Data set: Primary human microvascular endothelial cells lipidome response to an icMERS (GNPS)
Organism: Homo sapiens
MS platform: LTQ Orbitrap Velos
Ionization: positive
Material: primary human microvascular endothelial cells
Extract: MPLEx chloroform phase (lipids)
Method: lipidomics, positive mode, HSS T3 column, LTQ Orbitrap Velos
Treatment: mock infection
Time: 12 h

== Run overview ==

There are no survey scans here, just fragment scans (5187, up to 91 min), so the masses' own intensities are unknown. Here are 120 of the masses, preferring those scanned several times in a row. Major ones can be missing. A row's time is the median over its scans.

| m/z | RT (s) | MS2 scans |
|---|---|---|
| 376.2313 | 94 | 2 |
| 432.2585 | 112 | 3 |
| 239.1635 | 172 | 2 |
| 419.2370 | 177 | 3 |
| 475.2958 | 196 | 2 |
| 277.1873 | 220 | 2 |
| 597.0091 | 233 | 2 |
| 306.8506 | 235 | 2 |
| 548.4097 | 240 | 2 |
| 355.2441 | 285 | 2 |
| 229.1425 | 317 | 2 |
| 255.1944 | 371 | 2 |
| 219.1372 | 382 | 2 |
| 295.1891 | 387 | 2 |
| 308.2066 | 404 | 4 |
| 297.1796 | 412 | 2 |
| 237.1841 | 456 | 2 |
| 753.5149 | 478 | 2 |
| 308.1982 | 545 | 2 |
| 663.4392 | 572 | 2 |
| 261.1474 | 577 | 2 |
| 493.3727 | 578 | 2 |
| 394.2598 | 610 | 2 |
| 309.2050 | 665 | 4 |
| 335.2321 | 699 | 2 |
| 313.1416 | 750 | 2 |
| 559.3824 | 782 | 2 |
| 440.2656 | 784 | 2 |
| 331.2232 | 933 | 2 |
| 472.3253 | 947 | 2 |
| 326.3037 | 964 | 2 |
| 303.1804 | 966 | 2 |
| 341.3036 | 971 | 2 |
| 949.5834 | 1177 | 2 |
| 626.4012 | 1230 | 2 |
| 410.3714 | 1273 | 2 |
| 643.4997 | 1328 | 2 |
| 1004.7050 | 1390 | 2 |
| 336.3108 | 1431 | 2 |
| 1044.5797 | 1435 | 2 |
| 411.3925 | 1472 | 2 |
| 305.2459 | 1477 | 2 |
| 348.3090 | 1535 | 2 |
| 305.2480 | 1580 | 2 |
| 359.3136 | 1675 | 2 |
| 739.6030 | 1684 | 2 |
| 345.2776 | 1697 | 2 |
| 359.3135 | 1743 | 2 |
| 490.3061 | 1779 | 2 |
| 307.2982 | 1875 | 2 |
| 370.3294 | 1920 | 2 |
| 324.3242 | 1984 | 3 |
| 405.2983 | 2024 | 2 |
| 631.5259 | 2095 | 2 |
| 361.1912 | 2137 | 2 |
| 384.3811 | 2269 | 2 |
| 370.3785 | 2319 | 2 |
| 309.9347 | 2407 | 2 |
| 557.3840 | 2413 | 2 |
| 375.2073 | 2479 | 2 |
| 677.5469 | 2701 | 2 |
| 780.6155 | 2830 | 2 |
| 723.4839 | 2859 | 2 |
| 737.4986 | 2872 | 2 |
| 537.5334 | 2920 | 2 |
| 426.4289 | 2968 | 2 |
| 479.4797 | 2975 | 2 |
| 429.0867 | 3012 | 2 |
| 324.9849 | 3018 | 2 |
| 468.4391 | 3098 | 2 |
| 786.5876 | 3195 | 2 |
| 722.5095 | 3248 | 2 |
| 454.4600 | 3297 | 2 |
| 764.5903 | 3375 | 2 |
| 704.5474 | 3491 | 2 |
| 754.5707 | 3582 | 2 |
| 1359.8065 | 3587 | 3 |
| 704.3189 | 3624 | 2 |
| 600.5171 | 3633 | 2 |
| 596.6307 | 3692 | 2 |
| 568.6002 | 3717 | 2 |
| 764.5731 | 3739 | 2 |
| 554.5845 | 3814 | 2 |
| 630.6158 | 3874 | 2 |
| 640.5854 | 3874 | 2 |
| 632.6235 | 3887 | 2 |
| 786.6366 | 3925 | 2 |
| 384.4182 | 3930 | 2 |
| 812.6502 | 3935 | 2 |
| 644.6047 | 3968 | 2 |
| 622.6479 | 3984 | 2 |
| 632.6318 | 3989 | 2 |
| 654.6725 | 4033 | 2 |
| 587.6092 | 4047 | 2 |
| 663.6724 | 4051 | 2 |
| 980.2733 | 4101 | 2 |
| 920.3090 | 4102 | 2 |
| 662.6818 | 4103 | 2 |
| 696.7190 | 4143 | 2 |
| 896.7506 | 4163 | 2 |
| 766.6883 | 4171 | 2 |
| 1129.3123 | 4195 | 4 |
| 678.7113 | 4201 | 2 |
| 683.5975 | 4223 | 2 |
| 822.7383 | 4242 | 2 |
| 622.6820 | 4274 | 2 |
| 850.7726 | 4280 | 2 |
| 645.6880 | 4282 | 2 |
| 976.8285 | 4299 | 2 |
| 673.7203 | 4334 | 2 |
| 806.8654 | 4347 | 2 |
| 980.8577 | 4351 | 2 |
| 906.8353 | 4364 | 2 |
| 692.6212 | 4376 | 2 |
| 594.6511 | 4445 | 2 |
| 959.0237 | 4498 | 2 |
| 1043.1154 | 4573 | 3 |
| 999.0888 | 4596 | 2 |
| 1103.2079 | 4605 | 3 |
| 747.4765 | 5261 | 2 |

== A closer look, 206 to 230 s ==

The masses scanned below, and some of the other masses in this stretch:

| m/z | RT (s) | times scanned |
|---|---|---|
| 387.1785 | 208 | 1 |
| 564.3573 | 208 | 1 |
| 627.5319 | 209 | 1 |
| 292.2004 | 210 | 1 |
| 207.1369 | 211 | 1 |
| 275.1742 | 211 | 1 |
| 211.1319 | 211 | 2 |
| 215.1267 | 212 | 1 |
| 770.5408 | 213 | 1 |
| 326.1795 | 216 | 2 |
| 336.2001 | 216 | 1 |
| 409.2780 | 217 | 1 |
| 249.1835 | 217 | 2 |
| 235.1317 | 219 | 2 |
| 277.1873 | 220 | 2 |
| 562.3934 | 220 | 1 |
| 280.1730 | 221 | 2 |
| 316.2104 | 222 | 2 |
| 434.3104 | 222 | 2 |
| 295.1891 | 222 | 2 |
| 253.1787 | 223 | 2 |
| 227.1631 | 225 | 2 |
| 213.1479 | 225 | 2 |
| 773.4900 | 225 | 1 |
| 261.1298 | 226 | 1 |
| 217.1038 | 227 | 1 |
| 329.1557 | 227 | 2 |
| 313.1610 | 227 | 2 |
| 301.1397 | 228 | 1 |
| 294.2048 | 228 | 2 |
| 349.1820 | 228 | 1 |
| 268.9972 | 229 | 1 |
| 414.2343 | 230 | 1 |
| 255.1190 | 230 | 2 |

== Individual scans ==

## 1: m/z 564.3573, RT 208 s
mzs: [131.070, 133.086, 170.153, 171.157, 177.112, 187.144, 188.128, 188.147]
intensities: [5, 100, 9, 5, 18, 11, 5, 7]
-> [M+NH4]+ of C24H50O13: dodecaethylene glycol, OCCOCCOCCOCCOCCOCCOCCOCCOCCOCCOCCOCCO, or an isomer much like it. Likely class: Organooxygen compounds.
Peak formulas, by exact mass: 131.070: C6H11O3+ | 133.086: C6H13O3+ | 170.153: C10H20NO+ | 177.112: C8H17O4+ | 188.128: C9H18NO3+
Possible structures for C24H50O13 [M+NH4]+ (probability): dodecaethylene glycol, OCCOCCOCCOCCOCCOCCOCCOCCOCCOCCOCCOCCO, p=44% | not listed, p=56%

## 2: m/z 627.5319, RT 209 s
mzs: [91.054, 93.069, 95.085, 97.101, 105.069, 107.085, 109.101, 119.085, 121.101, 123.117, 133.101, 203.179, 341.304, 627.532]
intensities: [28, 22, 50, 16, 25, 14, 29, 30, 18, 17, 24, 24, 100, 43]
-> Ion C41H71O4+, likely [M+H-H2O]+ of C41H72O5; structure open.
Peak formulas, by exact mass: 91.054: C7H7+ | 93.069: C7H9+ | 95.085: C7H11+ | 97.101: C7H13+ | 105.069: C8H9+ | 107.085: C8H11+ | 109.101: C8H13+ | 119.085: C9H11+ | 121.101: C9H13+ | 123.117: C9H15+ | 133.101: C10H13+ | 203.179: C15H23+ | 341.304: C21H41O3+ | 627.532: C41H71O4+ (precursor)

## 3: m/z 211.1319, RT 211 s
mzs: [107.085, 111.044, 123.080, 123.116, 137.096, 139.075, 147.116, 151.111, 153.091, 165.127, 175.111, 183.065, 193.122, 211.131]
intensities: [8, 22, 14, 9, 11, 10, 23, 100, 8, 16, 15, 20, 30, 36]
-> Ion C12H19O3+, likely [M+H]+ of C12H18O3; structure open.
Peak formulas, by exact mass: 107.085: C8H11+ | 111.044: C6H7O2+ | 123.080: C8H11O+ | 123.116: C9H15+ | 137.096: C9H13O+ | 139.075: C8H11O2+ | 147.116: C11H15+ | 151.111: C10H15O+ | 153.091: C9H13O2+ | 165.127: C11H17O+ | 175.111: C12H15O+ | 193.122: C12H17O2+ | 211.131: C12H19O3+ (precursor)

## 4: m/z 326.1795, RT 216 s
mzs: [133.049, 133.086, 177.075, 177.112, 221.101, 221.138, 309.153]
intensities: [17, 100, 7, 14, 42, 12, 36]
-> [M+NH4]+ of C13H24O8; a weak lead is 1,3,6,9,12,15,18-heptaoxacycloicosan-2-one, O=C1OCCOCCOCCOCCOCCOCCO1 or something close to it.
Peak formulas, by exact mass: 133.049: C5H9O4+ | 133.086: C6H13O3+ | 177.075: C7H13O5+ | 177.112: C8H17O4+ | 221.101: C9H17O6+ | 221.138: C10H21O5+ | 309.153: C13H25O8+
Possible structures for C13H24O8 [M+NH4]+ (probability): 1,3,6,9,12,15,18-heptaoxacycloicosan-2-one, O=C1OCCOCCOCCOCCOCCOCCO1, p=45% | 1,4,7,10,13,16-hexaoxacyclooctadecane-2-carboxylic acid, O=C(O)C1COCCOCCOCCOCCOCCO1, p=5% | not listed, p=50%

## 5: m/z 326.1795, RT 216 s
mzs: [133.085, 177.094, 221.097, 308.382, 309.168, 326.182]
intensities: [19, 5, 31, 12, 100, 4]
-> The ion is C13H28NO8+. A better scan would help confirm this. Some main peaks are unassigned, so the spectrum may be mixed.

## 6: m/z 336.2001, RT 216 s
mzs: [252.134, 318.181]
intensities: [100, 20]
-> Best ion formula, uncertain: C15H30NO7+. This ion alone may not settle the call.
Peak formulas, by exact mass: 252.134: C14H20O4+•

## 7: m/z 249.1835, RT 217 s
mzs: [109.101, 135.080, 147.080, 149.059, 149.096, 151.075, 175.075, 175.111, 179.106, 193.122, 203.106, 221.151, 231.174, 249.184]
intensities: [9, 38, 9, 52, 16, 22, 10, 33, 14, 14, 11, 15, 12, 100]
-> Ion C16H25O2+, likely [M+H]+ of C16H24O2; structure open.
Peak formulas, by exact mass: 109.101: C8H13+ | 135.080: C9H11O+ | 147.080: C10H11O+ | 149.059: C9H9O2+ | 149.096: C10H13O+ | 151.075: C9H11O2+ | 175.111: C12H15O+ | 179.106: C11H15O2+ | 193.122: C12H17O2+ | 231.174: C16H23O+ | 249.184: C16H25O2+ (precursor)

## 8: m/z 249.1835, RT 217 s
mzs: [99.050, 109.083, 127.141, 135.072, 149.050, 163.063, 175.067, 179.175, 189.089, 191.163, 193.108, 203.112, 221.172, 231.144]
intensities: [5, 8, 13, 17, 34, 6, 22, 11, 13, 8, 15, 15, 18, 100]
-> Best ion formula, uncertain: C16H25O2+. A better scan would help confirm this. Some main peaks are unassigned, so the spectrum may be mixed.

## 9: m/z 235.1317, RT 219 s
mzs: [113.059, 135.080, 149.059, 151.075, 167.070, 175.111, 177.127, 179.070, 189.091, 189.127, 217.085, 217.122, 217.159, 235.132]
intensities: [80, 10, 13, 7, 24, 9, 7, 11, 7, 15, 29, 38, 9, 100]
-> Ion C14H19O3+, likely [M+H]+ of C14H18O3; structure open.
Peak formulas, by exact mass: 113.059: C6H9O2+ | 135.080: C9H11O+ | 149.059: C9H9O2+ | 151.075: C9H11O2+ | 167.070: C9H11O3+ | 175.111: C12H15O+ | 177.127: C12H17O+ | 179.070: C10H11O3+ | 189.091: C12H13O2+ | 189.127: C13H17O+ | 217.122: C14H17O2+ | 235.132: C14H19O3+ (precursor)

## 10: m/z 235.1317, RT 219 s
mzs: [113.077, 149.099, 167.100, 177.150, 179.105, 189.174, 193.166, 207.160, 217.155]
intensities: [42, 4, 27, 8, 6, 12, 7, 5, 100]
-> The ion is C14H19O3+. A better scan would help confirm this. Some main peaks are unassigned, so the spectrum may be mixed.

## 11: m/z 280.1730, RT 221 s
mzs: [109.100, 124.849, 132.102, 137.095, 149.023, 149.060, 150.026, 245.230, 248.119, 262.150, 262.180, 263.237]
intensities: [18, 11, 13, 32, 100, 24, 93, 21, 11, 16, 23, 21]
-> By mass alone: 109.100 C8H13+.

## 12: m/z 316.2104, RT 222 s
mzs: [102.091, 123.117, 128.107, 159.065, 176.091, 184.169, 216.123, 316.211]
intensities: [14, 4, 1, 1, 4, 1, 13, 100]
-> [M+H]+ of C16H29NO5; a weak lead is COC(=O)CCC(=O)OCCN1C(C)(C)CC(O)CC1(C)C or something close to it.
Peak formulas, by exact mass: 102.091: C5H12NO+ | 123.117: C9H15+ | 128.107: C7H14NO+ | 159.065: C7H11O4+ | 176.091: C7H14NO4+ | 184.169: C11H22NO+ | 216.123: C10H18NO4+ | 316.211: C16H30NO5+ (precursor)
Possible structures for C16H29NO5 [M+H]+ (probability): COC(=O)CCC(=O)OCCN1C(C)(C)CC(O)CC1(C)C, p=37% | C=C(CC(=O)OC)OOCCN1C(C)(C)CC(O)CC1(C)C, p=7% | COC(=O)CCC(=O)OCCN1C(C)(C)CCC(O)C1(C)C, p=5% | not listed, p=51%

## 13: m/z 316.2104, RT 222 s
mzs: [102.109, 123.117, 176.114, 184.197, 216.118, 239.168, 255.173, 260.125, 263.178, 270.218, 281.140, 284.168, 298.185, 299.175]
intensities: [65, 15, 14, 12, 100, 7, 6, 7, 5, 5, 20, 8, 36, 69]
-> The ion is C16H30NO5+. A better scan would help confirm this. Some main peaks are unassigned, so the spectrum may be mixed.

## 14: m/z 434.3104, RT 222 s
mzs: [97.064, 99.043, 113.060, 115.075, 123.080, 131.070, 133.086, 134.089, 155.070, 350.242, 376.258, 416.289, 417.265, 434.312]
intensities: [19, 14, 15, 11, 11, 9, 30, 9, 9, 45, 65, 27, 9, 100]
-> By mass alone: 133.086 C6H13O3+, 123.080 C8H11O+, 115.075 C6H11O2+, 113.060 C6H9O2+. Possible markers: 133.086 (polyethylene glycol unit).

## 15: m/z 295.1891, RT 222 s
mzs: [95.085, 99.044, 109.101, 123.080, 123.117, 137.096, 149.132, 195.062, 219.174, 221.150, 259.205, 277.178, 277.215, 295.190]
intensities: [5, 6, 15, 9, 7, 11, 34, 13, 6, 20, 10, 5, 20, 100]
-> The ion is C17H27O4+.
Peak formulas, by exact mass: 95.085: C7H11+ | 99.044: C5H7O2+ | 109.101: C8H13+ | 123.080: C8H11O+ | 123.117: C9H15+ | 137.096: C9H13O+ | 149.132: C11H17+ | 219.174: C15H23O+ | 277.178: C17H25O3+ | 295.190: C17H27O4+ (precursor)

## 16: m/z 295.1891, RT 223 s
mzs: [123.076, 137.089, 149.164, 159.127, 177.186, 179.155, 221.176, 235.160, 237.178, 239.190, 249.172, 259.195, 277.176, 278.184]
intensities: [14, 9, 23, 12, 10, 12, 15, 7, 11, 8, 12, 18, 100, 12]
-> Best ion formula, uncertain: C17H27O4+.

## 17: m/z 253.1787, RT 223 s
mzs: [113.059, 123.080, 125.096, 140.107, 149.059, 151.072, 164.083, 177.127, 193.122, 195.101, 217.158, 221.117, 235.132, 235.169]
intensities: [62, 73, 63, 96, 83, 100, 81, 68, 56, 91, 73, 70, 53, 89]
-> Precursor loses H2O to 235.169, 2 H2O to 217.158. By mass alone: 125.096 C8H13O+, 123.080 C8H11O+, 113.059 C6H9O2+.

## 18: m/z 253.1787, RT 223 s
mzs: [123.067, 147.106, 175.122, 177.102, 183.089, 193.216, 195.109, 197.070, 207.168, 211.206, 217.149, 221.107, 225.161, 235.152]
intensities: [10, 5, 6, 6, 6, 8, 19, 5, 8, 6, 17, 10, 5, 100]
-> The ion is C15H25O3+. A better scan would help confirm this. Some main peaks are unassigned, so the spectrum may be mixed.

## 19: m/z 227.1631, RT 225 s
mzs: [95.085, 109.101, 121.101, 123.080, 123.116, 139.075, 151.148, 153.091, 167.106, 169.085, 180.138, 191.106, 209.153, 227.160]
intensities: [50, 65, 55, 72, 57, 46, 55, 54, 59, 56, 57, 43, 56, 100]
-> The ion is C13H23O3+.
Peak formulas, by exact mass: 95.085: C7H11+ | 109.101: C8H13+ | 121.101: C9H13+ | 123.080: C8H11O+ | 123.116: C9H15+ | 139.075: C8H11O2+ | 151.148: C11H19+ | 153.091: C9H13O2+ | 167.106: C10H15O2+ | 169.085: C9H13O3+ | 209.153: C13H21O2+

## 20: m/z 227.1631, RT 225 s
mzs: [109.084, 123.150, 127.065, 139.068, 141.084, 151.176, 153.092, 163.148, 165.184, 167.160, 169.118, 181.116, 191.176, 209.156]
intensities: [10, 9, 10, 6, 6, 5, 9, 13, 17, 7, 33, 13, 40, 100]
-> Best ion formula, uncertain: C13H23O3+. Some main peaks are unassigned, so the spectrum may be mixed.

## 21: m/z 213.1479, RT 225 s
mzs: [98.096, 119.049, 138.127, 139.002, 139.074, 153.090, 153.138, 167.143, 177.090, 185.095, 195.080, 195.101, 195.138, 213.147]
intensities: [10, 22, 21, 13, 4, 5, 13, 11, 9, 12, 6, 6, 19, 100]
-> Ion C12H21O3+, likely [M+H]+ of C12H20O3; structure open.

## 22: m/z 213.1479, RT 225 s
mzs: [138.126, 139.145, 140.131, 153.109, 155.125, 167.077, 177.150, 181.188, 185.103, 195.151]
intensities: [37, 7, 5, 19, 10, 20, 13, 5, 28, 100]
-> Best ion formula, uncertain: C12H21O3+. A better scan would help confirm this. Some main peaks are unassigned, so the spectrum may be mixed.

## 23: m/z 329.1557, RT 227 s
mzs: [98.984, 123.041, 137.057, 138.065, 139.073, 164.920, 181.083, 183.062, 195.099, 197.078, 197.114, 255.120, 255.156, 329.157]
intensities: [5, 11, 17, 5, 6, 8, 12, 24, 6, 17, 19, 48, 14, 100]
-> Best ion formula, uncertain: C14H26NaO7+. This ion alone may not settle the call.
Peak formulas, by exact mass: 123.041: C5H8NaO2+ | 137.057: C6H10NaO2+ | 139.073: C6H12NaO2+ | 181.083: C8H14NaO3+ | 183.062: C7H12NaO4+ | 195.099: C9H16NaO3+ | 197.078: C8H14NaO4+ | 197.114: C9H18NaO3+ | 255.120: C11H20NaO5+ | 255.156: C12H24NaO4+ | 329.157: C14H26NaO7+ (precursor)

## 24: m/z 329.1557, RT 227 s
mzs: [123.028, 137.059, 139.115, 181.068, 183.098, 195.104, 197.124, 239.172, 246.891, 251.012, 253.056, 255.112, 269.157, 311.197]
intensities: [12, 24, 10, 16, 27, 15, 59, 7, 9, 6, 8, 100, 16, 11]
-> Best ion formula, uncertain: C14H26NaO7+. This ion alone may not settle the call. Some main peaks are unassigned, so the spectrum may be mixed.

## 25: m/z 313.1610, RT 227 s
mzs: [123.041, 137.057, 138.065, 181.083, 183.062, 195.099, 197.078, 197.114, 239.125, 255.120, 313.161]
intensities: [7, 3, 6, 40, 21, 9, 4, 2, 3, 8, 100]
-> Ion C14H26NaO6+, likely [M+Na]+ of C14H26O6; structure open.
Peak formulas, by exact mass: 123.041: C5H8NaO2+ | 137.057: C6H10NaO2+ | 181.083: C8H14NaO3+ | 183.062: C7H12NaO4+ | 195.099: C9H16NaO3+ | 197.078: C8H14NaO4+ | 197.114: C9H18NaO3+ | 239.125: C11H20NaO4+ | 255.120: C11H20NaO5+ | 313.161: C14H26NaO6+ (precursor)

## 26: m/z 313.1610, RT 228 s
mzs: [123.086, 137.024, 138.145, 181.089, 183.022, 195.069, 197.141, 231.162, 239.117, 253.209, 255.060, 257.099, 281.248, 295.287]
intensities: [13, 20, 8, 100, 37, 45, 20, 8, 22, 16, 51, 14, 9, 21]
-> Best ion formula, uncertain: C14H26NaO6+. A better scan would help confirm this. Some main peaks are unassigned, so the spectrum may be mixed.

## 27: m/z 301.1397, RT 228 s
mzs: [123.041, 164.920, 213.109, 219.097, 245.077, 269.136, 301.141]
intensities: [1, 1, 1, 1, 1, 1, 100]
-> Best ion formula, uncertain: C16H22NaO4+.
Peak formulas, by exact mass: 123.041: C5H8NaO2+ | 213.109: C9H18NaO4+ | 245.077: C12H14NaO4+ | 301.141: C16H22NaO4+ (precursor)
Possible structures for C16H22O4 [M+Na]+ (probability): ditert-butyl benzene-1,4-dicarboxylate, CC(C)(C)OC(=O)c1ccc(C(=O)OC(C)(C)C)cc1, p=14% | not listed, p=86%

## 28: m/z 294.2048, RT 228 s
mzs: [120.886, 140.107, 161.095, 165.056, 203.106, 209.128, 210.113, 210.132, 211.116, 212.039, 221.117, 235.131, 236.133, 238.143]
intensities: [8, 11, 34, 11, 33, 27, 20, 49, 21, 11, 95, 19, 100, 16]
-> Best ion formula, uncertain: C17H28NO3+.

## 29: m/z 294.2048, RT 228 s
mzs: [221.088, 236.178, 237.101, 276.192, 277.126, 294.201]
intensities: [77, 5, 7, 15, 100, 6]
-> Best ion formula, uncertain: C17H28NO3+. A better scan would help confirm this. Some main peaks are unassigned, so the spectrum may be mixed.

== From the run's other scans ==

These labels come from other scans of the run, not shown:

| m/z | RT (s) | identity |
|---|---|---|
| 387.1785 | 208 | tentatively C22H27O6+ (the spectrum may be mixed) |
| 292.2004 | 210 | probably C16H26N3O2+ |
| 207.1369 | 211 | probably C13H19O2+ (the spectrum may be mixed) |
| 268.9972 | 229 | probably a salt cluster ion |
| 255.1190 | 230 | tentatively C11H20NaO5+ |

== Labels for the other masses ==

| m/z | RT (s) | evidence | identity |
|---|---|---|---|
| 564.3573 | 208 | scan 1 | dodecaethylene glycol or an isomer, C24H50O13 [M+NH4]+, usually a lab contaminant |
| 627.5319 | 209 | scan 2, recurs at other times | probably C41H72O5 [M+H-H2O]+ (perhaps background, or a peak's tail) |
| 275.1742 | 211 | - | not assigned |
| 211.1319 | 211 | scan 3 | probably C12H18O3 [M+H]+ |
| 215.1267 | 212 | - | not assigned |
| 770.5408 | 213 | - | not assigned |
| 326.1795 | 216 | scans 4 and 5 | tentatively 1,3,6,9,12,15,18-heptaoxacycloicosan-2-one or an isomer, C13H24O8 [M+NH4]+, usually a lab contaminant |
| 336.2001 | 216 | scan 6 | tentatively C15H30NO7+ |
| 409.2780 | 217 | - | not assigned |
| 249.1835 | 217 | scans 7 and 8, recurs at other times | probably C16H24O2 [M+H]+ (perhaps background, or a peak's tail) |
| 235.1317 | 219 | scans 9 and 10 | probably C14H18O3 [M+H]+ |
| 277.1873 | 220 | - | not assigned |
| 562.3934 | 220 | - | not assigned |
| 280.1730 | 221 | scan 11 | not assigned |
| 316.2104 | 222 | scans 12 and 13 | tentatively COC(=O)CCC(=O)OCCN1C(C)(C)CC(O)CC1(C)C or an isomer, C16H29NO5 [M+H]+, usually a lab contaminant |
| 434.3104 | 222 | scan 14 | not assigned |
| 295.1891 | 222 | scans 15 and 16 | C17H27O4+ |
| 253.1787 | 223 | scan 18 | probably C15H25O3+ (the spectrum may be mixed) |
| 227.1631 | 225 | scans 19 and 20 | C13H23O3+ |
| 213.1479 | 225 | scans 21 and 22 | probably C12H20O3 [M+H]+ |
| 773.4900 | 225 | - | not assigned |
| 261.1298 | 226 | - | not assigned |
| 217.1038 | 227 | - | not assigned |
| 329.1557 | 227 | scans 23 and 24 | tentatively C14H26NaO7+ |
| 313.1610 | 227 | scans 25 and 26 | probably C14H26O6 [M+Na]+ |
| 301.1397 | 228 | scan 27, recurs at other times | tentatively C16H22NaO4+ (perhaps background, or a peak's tail) |
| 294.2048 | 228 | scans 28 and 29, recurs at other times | tentatively C17H28NO3+ (perhaps background, or a peak's tail) |
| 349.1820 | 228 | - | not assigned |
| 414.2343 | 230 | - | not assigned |